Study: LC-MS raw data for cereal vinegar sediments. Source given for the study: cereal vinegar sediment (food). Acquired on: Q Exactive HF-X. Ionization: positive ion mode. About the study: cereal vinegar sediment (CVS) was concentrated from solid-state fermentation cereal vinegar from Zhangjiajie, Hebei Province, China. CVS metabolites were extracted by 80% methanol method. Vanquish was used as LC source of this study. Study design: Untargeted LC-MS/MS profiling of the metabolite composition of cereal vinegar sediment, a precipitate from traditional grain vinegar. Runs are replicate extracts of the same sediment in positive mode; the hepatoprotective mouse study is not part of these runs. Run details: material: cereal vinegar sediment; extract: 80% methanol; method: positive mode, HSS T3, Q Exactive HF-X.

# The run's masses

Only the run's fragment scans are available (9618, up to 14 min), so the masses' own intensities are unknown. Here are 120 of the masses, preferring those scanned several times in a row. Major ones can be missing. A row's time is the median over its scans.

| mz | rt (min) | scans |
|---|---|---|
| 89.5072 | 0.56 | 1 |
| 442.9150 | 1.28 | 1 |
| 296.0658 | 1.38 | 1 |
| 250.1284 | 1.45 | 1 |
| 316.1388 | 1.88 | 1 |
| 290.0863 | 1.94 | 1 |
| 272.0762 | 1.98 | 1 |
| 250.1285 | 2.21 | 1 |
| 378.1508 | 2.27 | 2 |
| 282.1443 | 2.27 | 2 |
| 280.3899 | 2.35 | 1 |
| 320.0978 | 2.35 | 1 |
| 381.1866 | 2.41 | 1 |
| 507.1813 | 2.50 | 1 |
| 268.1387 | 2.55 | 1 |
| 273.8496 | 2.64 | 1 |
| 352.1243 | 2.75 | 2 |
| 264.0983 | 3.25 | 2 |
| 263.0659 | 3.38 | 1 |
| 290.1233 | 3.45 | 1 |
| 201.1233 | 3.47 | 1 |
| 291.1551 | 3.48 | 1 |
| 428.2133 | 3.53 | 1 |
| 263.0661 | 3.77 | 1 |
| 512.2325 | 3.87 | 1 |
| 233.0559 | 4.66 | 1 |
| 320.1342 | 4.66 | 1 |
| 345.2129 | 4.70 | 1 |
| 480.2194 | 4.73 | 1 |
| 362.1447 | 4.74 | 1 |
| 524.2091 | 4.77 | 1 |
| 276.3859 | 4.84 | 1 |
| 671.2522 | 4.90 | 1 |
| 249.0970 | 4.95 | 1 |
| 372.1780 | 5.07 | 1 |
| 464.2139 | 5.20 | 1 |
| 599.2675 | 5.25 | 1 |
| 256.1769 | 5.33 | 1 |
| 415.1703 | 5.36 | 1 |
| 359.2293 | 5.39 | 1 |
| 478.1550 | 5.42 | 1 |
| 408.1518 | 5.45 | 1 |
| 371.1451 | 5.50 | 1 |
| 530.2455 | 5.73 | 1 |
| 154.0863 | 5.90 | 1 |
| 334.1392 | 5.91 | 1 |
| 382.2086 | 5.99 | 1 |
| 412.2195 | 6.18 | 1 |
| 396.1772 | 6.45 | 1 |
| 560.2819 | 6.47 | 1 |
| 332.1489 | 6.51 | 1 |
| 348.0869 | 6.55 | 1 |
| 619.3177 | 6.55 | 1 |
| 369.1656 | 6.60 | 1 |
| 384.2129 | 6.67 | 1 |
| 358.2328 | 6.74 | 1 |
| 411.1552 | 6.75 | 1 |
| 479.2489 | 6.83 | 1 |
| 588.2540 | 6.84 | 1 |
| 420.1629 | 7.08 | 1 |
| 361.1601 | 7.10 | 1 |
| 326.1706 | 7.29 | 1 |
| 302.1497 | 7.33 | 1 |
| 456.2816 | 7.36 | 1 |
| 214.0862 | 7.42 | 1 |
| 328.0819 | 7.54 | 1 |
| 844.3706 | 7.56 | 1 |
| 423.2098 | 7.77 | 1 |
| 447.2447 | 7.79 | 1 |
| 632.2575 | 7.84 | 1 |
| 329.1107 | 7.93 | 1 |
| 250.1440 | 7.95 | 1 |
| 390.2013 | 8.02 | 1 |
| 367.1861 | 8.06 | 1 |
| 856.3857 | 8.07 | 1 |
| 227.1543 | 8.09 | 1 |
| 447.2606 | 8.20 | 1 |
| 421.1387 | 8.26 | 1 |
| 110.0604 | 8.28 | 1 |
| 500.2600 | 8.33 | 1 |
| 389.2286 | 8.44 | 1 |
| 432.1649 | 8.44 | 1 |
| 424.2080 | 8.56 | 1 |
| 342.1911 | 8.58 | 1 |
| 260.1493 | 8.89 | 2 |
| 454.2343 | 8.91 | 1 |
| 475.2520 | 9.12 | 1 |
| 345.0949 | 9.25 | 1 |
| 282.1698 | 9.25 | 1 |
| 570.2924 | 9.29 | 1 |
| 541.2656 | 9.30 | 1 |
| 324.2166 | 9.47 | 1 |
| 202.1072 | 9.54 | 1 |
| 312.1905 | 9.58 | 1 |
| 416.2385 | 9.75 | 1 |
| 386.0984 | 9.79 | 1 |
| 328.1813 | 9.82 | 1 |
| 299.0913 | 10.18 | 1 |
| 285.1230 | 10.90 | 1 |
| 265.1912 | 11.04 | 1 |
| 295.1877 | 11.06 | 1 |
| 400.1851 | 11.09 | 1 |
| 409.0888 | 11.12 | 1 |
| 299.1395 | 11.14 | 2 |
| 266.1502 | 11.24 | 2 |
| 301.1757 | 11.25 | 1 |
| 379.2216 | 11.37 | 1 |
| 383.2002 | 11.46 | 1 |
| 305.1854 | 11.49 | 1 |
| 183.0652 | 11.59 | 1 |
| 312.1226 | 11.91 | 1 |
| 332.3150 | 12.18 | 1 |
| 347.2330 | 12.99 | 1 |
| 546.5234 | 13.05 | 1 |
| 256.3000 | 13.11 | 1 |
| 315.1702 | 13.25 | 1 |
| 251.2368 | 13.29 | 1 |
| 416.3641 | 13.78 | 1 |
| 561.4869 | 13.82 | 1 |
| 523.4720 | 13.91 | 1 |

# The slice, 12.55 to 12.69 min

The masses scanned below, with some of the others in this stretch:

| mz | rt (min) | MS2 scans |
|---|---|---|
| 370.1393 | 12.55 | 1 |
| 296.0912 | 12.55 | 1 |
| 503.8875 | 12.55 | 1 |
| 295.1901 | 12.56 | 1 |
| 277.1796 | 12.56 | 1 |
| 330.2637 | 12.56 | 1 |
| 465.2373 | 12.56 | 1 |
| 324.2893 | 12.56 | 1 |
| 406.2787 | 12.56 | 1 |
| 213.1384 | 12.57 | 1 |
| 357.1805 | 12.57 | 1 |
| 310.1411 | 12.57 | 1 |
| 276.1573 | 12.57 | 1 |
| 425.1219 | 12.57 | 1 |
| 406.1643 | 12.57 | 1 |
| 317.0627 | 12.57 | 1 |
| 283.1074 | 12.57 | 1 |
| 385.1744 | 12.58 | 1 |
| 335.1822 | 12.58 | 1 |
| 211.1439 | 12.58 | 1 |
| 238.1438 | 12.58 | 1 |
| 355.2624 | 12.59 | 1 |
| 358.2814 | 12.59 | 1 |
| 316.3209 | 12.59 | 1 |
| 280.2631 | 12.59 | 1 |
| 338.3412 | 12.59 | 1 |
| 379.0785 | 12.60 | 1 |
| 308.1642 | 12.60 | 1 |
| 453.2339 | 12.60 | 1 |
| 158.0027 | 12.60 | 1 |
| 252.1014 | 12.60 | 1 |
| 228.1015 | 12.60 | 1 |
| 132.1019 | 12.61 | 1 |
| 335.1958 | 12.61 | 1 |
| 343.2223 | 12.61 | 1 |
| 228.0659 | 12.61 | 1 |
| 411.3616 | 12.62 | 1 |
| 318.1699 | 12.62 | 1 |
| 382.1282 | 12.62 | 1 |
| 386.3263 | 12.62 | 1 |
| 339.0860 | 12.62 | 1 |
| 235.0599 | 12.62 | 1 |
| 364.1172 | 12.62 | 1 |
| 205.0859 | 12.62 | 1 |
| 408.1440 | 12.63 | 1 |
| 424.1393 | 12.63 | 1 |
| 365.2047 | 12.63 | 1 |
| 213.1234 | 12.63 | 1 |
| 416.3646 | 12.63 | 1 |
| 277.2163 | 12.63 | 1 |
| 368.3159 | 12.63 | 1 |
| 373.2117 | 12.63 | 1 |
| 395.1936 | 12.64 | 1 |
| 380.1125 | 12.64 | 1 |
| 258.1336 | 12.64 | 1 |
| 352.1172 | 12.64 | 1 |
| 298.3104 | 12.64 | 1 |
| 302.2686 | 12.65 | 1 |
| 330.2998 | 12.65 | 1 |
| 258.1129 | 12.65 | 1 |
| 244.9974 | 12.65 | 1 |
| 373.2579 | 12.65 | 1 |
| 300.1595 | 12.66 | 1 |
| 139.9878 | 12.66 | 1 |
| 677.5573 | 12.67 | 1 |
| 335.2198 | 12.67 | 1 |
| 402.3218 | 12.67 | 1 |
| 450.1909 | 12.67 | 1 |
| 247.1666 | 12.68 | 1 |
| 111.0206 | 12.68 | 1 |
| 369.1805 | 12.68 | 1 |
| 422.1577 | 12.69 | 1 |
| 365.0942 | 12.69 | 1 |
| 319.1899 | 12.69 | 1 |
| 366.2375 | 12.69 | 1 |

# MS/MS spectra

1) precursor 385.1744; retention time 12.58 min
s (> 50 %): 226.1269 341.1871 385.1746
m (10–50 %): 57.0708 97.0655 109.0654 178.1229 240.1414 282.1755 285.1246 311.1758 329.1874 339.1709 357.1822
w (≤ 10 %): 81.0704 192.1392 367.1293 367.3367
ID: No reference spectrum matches. No confident formula. Losses from the precursor: CO to 357.1822, CO2 to 341.1871, CH2O2 to 339.1709, C2H2O3 to 311.1758. By mass alone: 109.0654 C7H9O+, 97.0655 C6H9O+, 81.0704 C6H9+.

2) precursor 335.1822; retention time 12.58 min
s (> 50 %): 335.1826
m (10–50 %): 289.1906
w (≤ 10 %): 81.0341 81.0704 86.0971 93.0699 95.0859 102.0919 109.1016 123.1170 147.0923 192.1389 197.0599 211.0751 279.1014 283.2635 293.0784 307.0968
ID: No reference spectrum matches. Formula candidates: C15H31N2O2S2+, score 0.09. By mass alone: 123.1170 C9H15+, 109.1016 C8H13+, 102.0919 C5H12NO+, 95.0859 C7H11+, 93.0699 C7H9+, 86.0971 C5H12N+, 81.0704 C6H9+, 81.0341 C5H5O+.

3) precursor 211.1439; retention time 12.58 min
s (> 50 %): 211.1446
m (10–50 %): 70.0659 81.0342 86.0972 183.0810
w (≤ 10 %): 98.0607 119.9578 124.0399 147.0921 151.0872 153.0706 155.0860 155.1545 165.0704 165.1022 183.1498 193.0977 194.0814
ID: C11H19N2O2+; most likely C11H18N2O2 as [M+H]+. No structure assigned.
Annotated peaks:
m/z 70.0659 C4H8N+ (loss of C7H11NO2)
m/z 81.0342 C5H5O+ (loss of C6H14N2O)
m/z 86.0972 C5H12N+ (loss of C6H7NO2)
m/z 98.0607 C5H8NO+ (loss of C6H11NO)
m/z 124.0399 C6H6NO2+ (loss of C5H13N)
m/z 147.0921 C9H11N2+
m/z 151.0872 C8H11N2O+ (loss of C3H8O)
m/z 155.1545 C9H19N2+ (loss of C2O2)
m/z 165.1022 C9H13N2O+ (loss of C2H6O)
m/z 183.1498 C10H19N2O+ (loss of CO)
m/z 211.1446 C11H19N2O2+ (precursor)
Structure candidates for C11H18N2O2 [M+H]+, most likely first:
Cyclo(proline-leucine), CC(C)CC1NC(=O)C2CCCN2C1=O: 11%
none of these: 89%

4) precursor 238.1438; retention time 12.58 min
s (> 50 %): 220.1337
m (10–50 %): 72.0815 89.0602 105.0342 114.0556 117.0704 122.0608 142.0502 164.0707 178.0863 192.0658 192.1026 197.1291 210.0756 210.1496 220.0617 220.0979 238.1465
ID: C13H20NO3+; most likely C13H19NO3 as [M+H]+. No structure assigned.
Annotated peaks:
m/z 72.0815 C4H10N+ (loss of C9H10O3)
m/z 105.0342 C7H5O+ (loss of C6H15NO2)
m/z 114.0556 C5H8NO2+ (loss of C8H12O)
m/z 117.0704 C9H9+ (loss of C4H11NO3)
m/z 122.0608 C7H8NO+ (loss of C6H12O2)
m/z 142.0502 C6H8NO3+ (loss of C7H12)
m/z 164.0707 C9H10NO2+ (loss of C4H10O)
m/z 178.0863 C10H12NO2+ (loss of C3H8O)
m/z 192.1026 C11H14NO2+ (loss of C2H6O)
m/z 210.1496 C12H20NO2+ (loss of CO)
m/z 220.1337 C13H18NO2+ (loss of H2O)
m/z 238.1465 C13H20NO3+ (precursor)

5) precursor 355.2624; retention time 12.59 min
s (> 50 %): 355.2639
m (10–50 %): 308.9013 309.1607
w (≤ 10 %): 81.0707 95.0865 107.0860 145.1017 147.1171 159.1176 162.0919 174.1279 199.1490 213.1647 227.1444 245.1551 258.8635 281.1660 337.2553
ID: C24H35O2+; most likely C24H38O4 as [M+H-2H2O]+. No structure assigned.
Annotated peaks:
m/z 81.0707 C6H9+
m/z 95.0865 C7H11+
m/z 107.0860 C8H11+
m/z 145.1017 C11H13+
m/z 147.1171 C11H15+
m/z 159.1176 C12H15+ (loss of C12H20O2)
m/z 199.1490 C15H19+ (loss of C9H16O2)
m/z 213.1647 C16H21+ (loss of C8H14O2)
m/z 227.1444 C16H19O+ (loss of C8H16O)
m/z 245.1551 C16H21O2+ (loss of C8H14)
m/z 337.2553 C24H33O+ (loss of H2O)
m/z 355.2639 C24H35O2+ (precursor)
Structure candidates for C24H38O4 [M+H-2H2O]+, most likely first:
Apocholic acid, CC(CCC(=O)O)C1CCC2=C3CCC4CC(O)CCC4(C)C3CC(O)C21C: 14%
CC(CCC(=O)O)C1CCC2C3C(O)CC4CCC=CC4(C)C3CC(O)C12C: 8%
none of these: 78%

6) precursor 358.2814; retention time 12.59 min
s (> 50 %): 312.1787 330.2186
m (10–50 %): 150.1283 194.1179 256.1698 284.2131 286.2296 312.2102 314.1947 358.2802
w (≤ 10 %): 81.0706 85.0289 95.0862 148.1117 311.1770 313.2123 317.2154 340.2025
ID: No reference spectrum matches. No confident formula. By mass alone: 150.1283 C10H16N+, 95.0862 C7H11+, 85.0289 C4H5O2+, 81.0706 C6H9+.

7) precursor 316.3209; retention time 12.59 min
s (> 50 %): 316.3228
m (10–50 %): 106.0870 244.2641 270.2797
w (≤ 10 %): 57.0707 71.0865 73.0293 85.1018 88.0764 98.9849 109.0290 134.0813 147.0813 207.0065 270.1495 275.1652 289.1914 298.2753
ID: The ion is C19H42NO2+.
Annotated peaks:
m/z 57.0707 C4H9+
m/z 71.0865 C5H11+
m/z 73.0293 C3H5O2+
m/z 85.1018 C6H13+
m/z 244.2641 C15H34NO+ (loss of C4H8O)
m/z 270.2797 C17H36NO+ (loss of C2H6O)
m/z 316.3228 C19H42NO2+ (precursor)

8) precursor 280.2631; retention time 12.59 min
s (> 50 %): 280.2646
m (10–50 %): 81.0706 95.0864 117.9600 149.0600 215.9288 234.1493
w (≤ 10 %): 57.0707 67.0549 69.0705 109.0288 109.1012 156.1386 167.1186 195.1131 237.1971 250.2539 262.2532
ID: Tentative composition C18H34NO+.

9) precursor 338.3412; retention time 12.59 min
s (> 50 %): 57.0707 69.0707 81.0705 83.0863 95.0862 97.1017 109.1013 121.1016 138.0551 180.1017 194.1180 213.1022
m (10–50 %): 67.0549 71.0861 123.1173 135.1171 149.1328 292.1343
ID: Tentative composition C22H44NO+. This scan alone may not settle the call.
Annotated peaks:
m/z 57.0707 C4H9+
m/z 67.0549 C5H7+
m/z 69.0707 C5H9+
m/z 71.0861 C5H11+
m/z 81.0705 C6H9+
m/z 83.0863 C6H11+
m/z 95.0862 C7H11+
m/z 97.1017 C7H13+
m/z 109.1013 C8H13+
m/z 121.1016 C9H13+
m/z 123.1173 C9H15+
m/z 135.1171 C10H15+
m/z 149.1328 C11H17+

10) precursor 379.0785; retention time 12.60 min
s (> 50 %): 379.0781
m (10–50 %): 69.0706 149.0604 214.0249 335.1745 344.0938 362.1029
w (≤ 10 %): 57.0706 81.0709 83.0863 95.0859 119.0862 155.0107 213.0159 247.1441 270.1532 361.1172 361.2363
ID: Tentative composition C19H16NaO7+.
Annotated peaks:
m/z 57.0706 C4H9+
m/z 69.0706 C5H9+
m/z 81.0709 C6H9+
m/z 95.0859 C7H11+
m/z 119.0862 C9H11+
m/z 149.0604 C9H9O2+
m/z 213.0159 C10H6NaO4+ (loss of C9H10O3)
m/z 214.0249 C10H7NaO4+•
m/z 379.0781 C19H16NaO7+ (precursor)

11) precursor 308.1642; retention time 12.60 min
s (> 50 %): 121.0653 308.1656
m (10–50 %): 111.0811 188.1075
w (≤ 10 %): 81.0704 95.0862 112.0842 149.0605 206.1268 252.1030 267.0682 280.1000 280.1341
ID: The ion is C20H22NO2+.
Annotated peaks:
m/z 95.0862 C7H11+
m/z 111.0811 C7H11O+ (loss of C13H11NO)
m/z 121.0653 C8H9O+ (loss of C12H13NO)
m/z 188.1075 C12H14NO+ (loss of C8H8O)
m/z 308.1656 C20H22NO2+ (precursor)

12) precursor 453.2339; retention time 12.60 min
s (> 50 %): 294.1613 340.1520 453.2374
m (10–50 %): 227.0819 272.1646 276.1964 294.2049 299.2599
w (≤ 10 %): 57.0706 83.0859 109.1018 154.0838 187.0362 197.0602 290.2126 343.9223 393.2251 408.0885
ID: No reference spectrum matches. No confident formula. By mass alone: 109.1018 C8H13+, 83.0859 C6H11+, 57.0706 C4H9+.

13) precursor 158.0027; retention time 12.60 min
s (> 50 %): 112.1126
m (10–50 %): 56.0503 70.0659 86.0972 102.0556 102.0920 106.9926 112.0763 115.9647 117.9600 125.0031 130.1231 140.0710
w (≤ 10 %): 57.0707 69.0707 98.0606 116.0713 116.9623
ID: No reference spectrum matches. No confident formula.

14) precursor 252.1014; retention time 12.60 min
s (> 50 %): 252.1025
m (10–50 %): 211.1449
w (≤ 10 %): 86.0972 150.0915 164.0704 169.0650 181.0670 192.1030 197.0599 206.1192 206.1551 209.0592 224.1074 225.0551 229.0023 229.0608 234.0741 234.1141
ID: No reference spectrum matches. No confident formula. Losses from the precursor: CO to 224.1074. By mass alone: 86.0972 C5H12N+.

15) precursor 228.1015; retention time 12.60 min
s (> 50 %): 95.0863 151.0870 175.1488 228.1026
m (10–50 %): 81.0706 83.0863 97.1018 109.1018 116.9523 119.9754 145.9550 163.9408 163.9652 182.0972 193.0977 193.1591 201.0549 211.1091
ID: The ion is C14H14NO2+. This scan alone may not settle the call.

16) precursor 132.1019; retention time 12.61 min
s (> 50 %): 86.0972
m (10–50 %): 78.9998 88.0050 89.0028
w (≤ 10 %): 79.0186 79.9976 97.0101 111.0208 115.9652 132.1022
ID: C6H14NO2+; most likely C6H13NO2 as [M+H]+. No structure assigned.
Annotated peaks:
m/z 86.0972 C5H12N+ (loss of CH2O2)
m/z 132.1022 C6H14NO2+ (precursor)
Structure candidates for C6H13NO2 [M+H]+, most likely first:
Leucine, CC(C)CC(N)C(=O)O: 13%
Isoleucine, CCC(C)C(N)C(=O)O: 6%
Norleucine, CCCCC(N)C(=O)O: 4%
none of these: 77%

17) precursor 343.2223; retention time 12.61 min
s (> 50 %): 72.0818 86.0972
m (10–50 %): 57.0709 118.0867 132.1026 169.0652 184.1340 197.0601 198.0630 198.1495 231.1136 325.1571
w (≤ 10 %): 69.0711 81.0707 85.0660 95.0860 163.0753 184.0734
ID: C17H31N2O5+; most likely C17H30N2O5 as [M+H]+. No structure assigned. Likely class: Carboxylic acids and derivatives.
Annotated peaks:
m/z 57.0709 C4H9+
m/z 69.0711 C5H9+
m/z 72.0818 C4H10N+
m/z 81.0707 C6H9+
m/z 85.0660 C5H9O+
m/z 86.0972 C5H12N+
m/z 95.0860 C7H11+
m/z 118.0867 C5H12NO2+
m/z 132.1026 C6H14NO2+
m/z 163.0753 C10H11O2+
m/z 169.0652 C12H9O+
m/z 184.1340 C10H18NO2+ (loss of C7H13NO3)
m/z 198.1495 C11H20NO2+ (loss of C6H11NO3)

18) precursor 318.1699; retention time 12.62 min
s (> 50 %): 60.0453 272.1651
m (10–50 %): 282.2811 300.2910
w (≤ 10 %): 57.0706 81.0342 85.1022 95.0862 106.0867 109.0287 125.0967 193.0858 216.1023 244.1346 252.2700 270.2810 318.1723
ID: The ion is C18H24NO4+.
Annotated peaks:
m/z 57.0706 C4H9+
m/z 60.0453 C2H6NO+
m/z 81.0342 C5H5O+
m/z 106.0867 C4H12NO2+
m/z 109.0287 C6H5O2+
m/z 216.1023 C13H14NO2+ (loss of C5H10O2)
m/z 244.1346 C15H18NO2+ (loss of C3H6O2)
m/z 272.1651 C17H22NO2+ (loss of CH2O2)
m/z 318.1723 C18H24NO4+ (precursor)

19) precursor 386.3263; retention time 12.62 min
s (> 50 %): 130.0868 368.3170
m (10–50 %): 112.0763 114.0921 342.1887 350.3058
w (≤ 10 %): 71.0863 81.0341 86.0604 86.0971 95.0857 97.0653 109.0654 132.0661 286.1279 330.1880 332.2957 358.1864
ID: The ion is C22H44NO4+.
Annotated peaks:
m/z 81.0341 C5H5O+
m/z 86.0604 C4H8NO+
m/z 86.0971 C5H12N+
m/z 95.0857 C7H11+
m/z 97.0653 C6H9O+
m/z 109.0654 C7H9O+
m/z 112.0763 C6H10NO+
m/z 114.0921 C6H12NO+
m/z 130.0868 C6H12NO2+
m/z 132.0661 C5H10NO3+
m/z 332.2957 C22H38NO+ (loss of 3 H2O)
m/z 350.3058 C22H40NO2+ (loss of 2 H2O)
m/z 368.3170 C22H42NO3+ (loss of H2O)

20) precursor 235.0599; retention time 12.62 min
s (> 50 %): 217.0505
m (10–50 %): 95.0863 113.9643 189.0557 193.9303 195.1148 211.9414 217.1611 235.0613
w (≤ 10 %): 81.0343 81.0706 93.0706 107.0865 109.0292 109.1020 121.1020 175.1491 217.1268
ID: The ion is C12H11O5+.
Annotated peaks:
m/z 81.0343 C5H5O+ (loss of C7H6O4)
m/z 109.0292 C6H5O2+ (loss of C6H6O3)
m/z 189.0557 C11H9O3+ (loss of CH2O2)
m/z 217.0505 C12H9O4+ (loss of H2O)
m/z 235.0613 C12H11O5+ (precursor)

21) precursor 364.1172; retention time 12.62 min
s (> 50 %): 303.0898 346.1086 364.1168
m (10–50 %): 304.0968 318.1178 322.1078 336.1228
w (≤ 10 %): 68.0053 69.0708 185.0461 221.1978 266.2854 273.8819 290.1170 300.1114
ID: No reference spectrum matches. No confident formula. Losses from the precursor: H2O to 346.1086, C2H2O to 322.1078, C2H4O2 to 304.0968. By mass alone: 69.0708 C5H9+.

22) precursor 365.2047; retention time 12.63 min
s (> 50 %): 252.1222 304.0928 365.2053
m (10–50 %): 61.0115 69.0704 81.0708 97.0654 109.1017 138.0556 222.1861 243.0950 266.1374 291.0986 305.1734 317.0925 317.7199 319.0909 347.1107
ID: Appears at about the same time as scan 17, and the two masses fit one molecule, C17H30N2O5, as [M+H]+ there and [M+Na]+ here. So this ion is probably C17H30N2NaO5+.
Annotated peaks:
m/z 69.0704 C5H9+
m/z 81.0708 C6H9+
m/z 97.0654 C6H9O+
m/z 109.1017 C8H13+
m/z 138.0556 C7H8NO2+
m/z 222.1861 C14H24NO+ (loss of C3H6NNaO4)
m/z 252.1222 C11H19NNaO4+ (loss of C6H11NO)
m/z 266.1374 C12H21NNaO4+ (loss of C5H9NO)
m/z 305.1734 C16H26NaO4+ (loss of CH4N2O)
m/z 365.2053 C17H30N2NaO5+ (precursor)

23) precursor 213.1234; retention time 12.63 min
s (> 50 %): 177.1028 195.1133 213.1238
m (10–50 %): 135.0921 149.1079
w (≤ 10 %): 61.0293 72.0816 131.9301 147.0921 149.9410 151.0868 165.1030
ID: C10H17N2O3+; most likely C10H16N2O3 as [M+H]+. No structure assigned. Likely class: Diazines.
Annotated peaks:
m/z 135.0921 C8H11N2+ (loss of C2H6O3)
m/z 149.1079 C9H13N2+ (loss of CH2O2 + H2O)
m/z 151.0868 C8H11N2O+ (loss of C2H6O2)
m/z 165.1030 C9H13N2O+ (loss of CH4O2)
m/z 177.1028 C10H13N2O+ (loss of 2 H2O)
m/z 195.1133 C10H15N2O2+ (loss of H2O)
m/z 213.1238 C10H17N2O3+ (precursor)
Structure candidates for C10H16N2O3 [M+H]+, most likely first:
Cc1cnc(C)c(CC(O)C(O)CO)n1 (in silico): 8%
4-(5,6-dimethylpyrazin-2-yl)butane-1,2,3-triol, Cc1ncc(CC(O)C(O)CO)nc1C: 7%
Cc1cnc(CC(O)C(O)CO)c(C)n1 (in silico): 4%
none of these: 81%

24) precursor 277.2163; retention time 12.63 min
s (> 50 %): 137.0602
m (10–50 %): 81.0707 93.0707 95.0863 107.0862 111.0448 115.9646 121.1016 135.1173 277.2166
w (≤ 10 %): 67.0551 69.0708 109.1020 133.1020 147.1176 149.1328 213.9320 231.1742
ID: The ion is C18H29O2+. Likely class: Fatty Acyls.
Annotated peaks:
m/z 67.0551 C5H7+
m/z 69.0708 C5H9+
m/z 81.0707 C6H9+ (loss of C12H20O2)
m/z 93.0707 C7H9+ (loss of C11H20O2)
m/z 95.0863 C7H11+ (loss of C11H18O2)
m/z 107.0862 C8H11+ (loss of C10H18O2)
m/z 109.1020 C8H13+ (loss of C10H16O2)
m/z 111.0448 C6H7O2+ (loss of C12H22)
m/z 121.1016 C9H13+ (loss of C9H16O2)
m/z 133.1020 C10H13+ (loss of C8H16O2)
m/z 135.1173 C10H15+ (loss of C8H14O2)
m/z 137.0602 C8H9O2+ (loss of C10H20)
m/z 147.1176 C11H15+ (loss of C7H14O2)
m/z 149.1328 C11H17+ (loss of C7H12O2)
m/z 277.2166 C18H29O2+ (precursor)

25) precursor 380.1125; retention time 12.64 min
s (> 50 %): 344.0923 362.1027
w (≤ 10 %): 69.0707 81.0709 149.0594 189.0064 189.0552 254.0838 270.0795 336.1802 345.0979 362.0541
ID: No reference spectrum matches. Formula candidates: C13H22N3O8S+, score 0.17. Losses from the precursor: H2O to 362.1027, 2 H2O to 344.0923.

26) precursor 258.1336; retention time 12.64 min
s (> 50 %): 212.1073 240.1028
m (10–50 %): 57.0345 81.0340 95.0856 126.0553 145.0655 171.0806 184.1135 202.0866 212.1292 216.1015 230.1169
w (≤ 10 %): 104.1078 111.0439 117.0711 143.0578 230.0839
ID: Tentative composition C12H20NO5+.

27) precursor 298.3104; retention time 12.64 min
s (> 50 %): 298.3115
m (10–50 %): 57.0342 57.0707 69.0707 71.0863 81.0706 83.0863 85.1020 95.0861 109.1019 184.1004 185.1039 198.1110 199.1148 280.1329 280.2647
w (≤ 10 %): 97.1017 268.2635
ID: The ion is C19H40NO+.
Annotated peaks:
m/z 57.0342 C3H5O+
m/z 57.0707 C4H9+
m/z 69.0707 C5H9+
m/z 71.0863 C5H11+
m/z 81.0706 C6H9+
m/z 83.0863 C6H11+
m/z 85.1020 C6H13+
m/z 95.0861 C7H11+
m/z 97.1017 C7H13+
m/z 109.1019 C8H13+
m/z 298.3115 C19H40NO+ (precursor)

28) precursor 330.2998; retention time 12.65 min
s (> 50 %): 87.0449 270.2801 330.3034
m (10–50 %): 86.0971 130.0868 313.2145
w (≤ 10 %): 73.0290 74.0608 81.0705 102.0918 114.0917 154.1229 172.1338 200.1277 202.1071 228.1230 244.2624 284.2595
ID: Tentative composition C19H40NO3+. This scan alone may not settle the call.
Annotated peaks:
m/z 73.0290 C3H5O2+
m/z 74.0608 C3H8NO+
m/z 81.0705 C6H9+
m/z 86.0971 C5H12N+
m/z 87.0449 C4H7O2+
m/z 102.0918 C5H12NO+
m/z 114.0917 C6H12NO+
m/z 130.0868 C6H12NO2+
m/z 154.1229 C9H16NO+
m/z 172.1338 C9H18NO2+ (loss of C10H22O)
m/z 270.2801 C17H36NO+ (loss of C2H4O2)
m/z 284.2595 C17H34NO2+ (loss of C2H6O)
m/z 330.3034 C19H40NO3+ (precursor)

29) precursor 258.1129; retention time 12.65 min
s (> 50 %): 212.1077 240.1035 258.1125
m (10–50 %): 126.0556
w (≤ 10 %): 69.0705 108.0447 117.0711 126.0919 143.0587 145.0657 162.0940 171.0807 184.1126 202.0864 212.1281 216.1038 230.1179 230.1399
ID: The ion is C15H16NO3+.
Annotated peaks:
m/z 69.0705 C5H9+ (loss of C10H7NO3)
m/z 108.0447 C6H6NO+ (loss of C9H10O2)
m/z 117.0711 C9H9+ (loss of C6H7NO3)
m/z 126.0556 C6H8NO2+ (loss of C9H8O)
m/z 126.0919 C7H12NO+ (loss of C8H4O2)
m/z 145.0657 C10H9O+ (loss of C5H7NO2)
m/z 171.0807 C12H11O+ (loss of C3H5NO2)
m/z 184.1126 C13H14N+ (loss of C2H2O3)
m/z 202.0864 C12H12NO2+ (loss of C3H4O)
m/z 212.1077 C14H14NO+ (loss of CH2O2)
m/z 216.1038 C13H14NO2+ (loss of C2H2O)
m/z 230.1179 C14H16NO2+ (loss of CO)
m/z 240.1035 C15H14NO2+ (loss of H2O)
m/z 258.1125 C15H16NO3+ (precursor)

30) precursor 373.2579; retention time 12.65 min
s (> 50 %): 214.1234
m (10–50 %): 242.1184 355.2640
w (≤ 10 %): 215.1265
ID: Tentative composition C20H37O6+. Another ion of the same compound would help confirm this. Much of the strong signal is not assigned to this ion.

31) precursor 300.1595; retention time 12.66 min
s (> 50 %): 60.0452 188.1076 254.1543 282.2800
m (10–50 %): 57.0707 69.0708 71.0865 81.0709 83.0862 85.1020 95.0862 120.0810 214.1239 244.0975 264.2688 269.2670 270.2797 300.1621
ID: The ion is C18H22NO3+.
Annotated peaks:
m/z 57.0707 C4H9+
m/z 60.0452 C2H6NO+
m/z 69.0708 C5H9+
m/z 71.0865 C5H11+
m/z 81.0709 C6H9+
m/z 83.0862 C6H11+
m/z 85.1020 C6H13+
m/z 95.0862 C7H11+
m/z 120.0810 C8H10N+ (loss of C10H12O3)
m/z 188.1076 C12H14NO+ (loss of C6H8O2)
m/z 214.1239 C14H16NO+ (loss of C4H6O2)
m/z 244.0975 C14H14NO3+ (loss of C4H8)
m/z 254.1543 C17H20NO+ (loss of CH2O2)
m/z 300.1621 C18H22NO3+ (precursor)

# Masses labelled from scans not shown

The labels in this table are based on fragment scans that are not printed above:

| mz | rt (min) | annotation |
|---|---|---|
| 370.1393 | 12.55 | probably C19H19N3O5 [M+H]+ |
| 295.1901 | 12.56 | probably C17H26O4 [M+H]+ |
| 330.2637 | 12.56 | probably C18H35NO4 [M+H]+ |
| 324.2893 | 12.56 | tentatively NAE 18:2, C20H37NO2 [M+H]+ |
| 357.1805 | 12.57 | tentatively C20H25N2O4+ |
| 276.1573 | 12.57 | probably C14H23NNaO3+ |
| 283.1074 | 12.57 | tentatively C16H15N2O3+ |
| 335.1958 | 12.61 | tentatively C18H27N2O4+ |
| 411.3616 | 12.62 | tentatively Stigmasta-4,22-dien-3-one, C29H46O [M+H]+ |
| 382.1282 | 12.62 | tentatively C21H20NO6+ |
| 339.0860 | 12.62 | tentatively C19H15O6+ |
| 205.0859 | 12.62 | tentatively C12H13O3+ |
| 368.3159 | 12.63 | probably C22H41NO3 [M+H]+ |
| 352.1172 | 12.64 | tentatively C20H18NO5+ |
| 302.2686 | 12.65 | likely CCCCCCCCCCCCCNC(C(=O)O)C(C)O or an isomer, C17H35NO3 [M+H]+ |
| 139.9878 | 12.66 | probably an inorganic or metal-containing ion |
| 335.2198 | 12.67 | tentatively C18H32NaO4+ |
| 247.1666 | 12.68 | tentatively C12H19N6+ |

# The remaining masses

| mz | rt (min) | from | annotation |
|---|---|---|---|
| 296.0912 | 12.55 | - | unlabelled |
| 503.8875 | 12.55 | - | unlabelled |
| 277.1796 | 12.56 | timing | probably [M+H-H2O]+ of the molecule that gives 295.1901 (C17H26O4) |
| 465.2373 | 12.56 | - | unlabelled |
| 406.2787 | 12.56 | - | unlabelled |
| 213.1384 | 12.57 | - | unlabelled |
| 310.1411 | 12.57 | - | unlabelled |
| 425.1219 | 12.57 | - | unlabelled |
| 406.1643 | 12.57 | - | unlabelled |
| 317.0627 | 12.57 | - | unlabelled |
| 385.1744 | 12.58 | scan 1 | unlabelled |
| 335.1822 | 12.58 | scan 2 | unlabelled |
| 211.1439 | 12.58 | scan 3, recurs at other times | probably C11H18N2O2 [M+H]+ (perhaps background, or a peak's tail) |
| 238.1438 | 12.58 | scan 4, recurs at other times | probably C13H19NO3 [M+H]+ (perhaps background, or a peak's tail) |
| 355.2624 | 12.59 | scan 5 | probably C24H38O4 [M+H-2H2O]+ |
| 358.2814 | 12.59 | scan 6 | unlabelled |
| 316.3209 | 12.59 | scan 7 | C19H42NO2+ |
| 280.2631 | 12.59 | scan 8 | tentatively C18H34NO+ |
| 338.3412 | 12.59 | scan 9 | tentatively C22H44NO+ |
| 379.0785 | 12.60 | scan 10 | tentatively C19H16NaO7+ |
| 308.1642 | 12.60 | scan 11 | C20H22NO2+ |
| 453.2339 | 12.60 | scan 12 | unlabelled |
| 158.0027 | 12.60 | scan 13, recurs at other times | unlabelled (perhaps background, or a peak's tail) |
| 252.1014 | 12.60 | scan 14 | unlabelled |
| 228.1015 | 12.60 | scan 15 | probably C14H14NO2+ |
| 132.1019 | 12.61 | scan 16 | probably C6H13NO2 [M+H]+ |
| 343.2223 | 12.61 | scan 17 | probably C17H30N2O5 [M+H]+ |
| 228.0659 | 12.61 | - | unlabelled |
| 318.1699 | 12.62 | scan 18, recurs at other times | C18H24NO4+ (perhaps background, or a peak's tail) |
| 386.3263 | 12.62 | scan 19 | C22H44NO4+ |
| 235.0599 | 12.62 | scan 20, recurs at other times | C12H11O5+ (perhaps background, or a peak's tail) |
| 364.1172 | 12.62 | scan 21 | unlabelled |
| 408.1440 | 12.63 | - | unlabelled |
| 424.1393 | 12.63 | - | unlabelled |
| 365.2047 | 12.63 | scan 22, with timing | probably [M+Na]+ of the molecule that gives 343.2223 (C17H30N2O5) |
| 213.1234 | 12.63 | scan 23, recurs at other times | probably C10H16N2O3 [M+H]+ (perhaps background, or a peak's tail) |
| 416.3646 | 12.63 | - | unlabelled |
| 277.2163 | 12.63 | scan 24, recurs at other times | C18H29O2+ (perhaps background, or a peak's tail) |
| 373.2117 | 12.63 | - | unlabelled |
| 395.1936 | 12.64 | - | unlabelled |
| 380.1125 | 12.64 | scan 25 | unlabelled |
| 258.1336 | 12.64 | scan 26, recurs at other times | tentatively C12H20NO5+ (perhaps background, or a peak's tail) |
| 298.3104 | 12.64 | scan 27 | C19H40NO+ |
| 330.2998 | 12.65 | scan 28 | tentatively C19H40NO3+ |
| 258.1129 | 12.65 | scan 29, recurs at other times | C15H16NO3+ (perhaps background, or a peak's tail) |
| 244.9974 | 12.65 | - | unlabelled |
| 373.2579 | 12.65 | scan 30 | tentatively C20H37O6+ (the spectrum may be mixed) |
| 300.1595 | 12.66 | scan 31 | C18H22NO3+ |
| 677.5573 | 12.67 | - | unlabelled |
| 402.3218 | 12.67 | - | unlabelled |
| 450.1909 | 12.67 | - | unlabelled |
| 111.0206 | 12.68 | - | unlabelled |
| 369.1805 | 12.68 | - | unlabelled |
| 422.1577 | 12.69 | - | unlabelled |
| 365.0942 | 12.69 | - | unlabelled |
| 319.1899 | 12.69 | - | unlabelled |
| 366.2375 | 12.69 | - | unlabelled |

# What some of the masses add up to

- At 12.56 min, 2 masses probably come from one molecule, C17H26O4: 295.1901 [M+H]+ and 277.1796 [M+H-H2O]+.
- At 12.61 min, 2 masses probably come from one molecule, C17H30N2O5: 343.2223 [M+H]+ and 365.2047 [M+Na]+.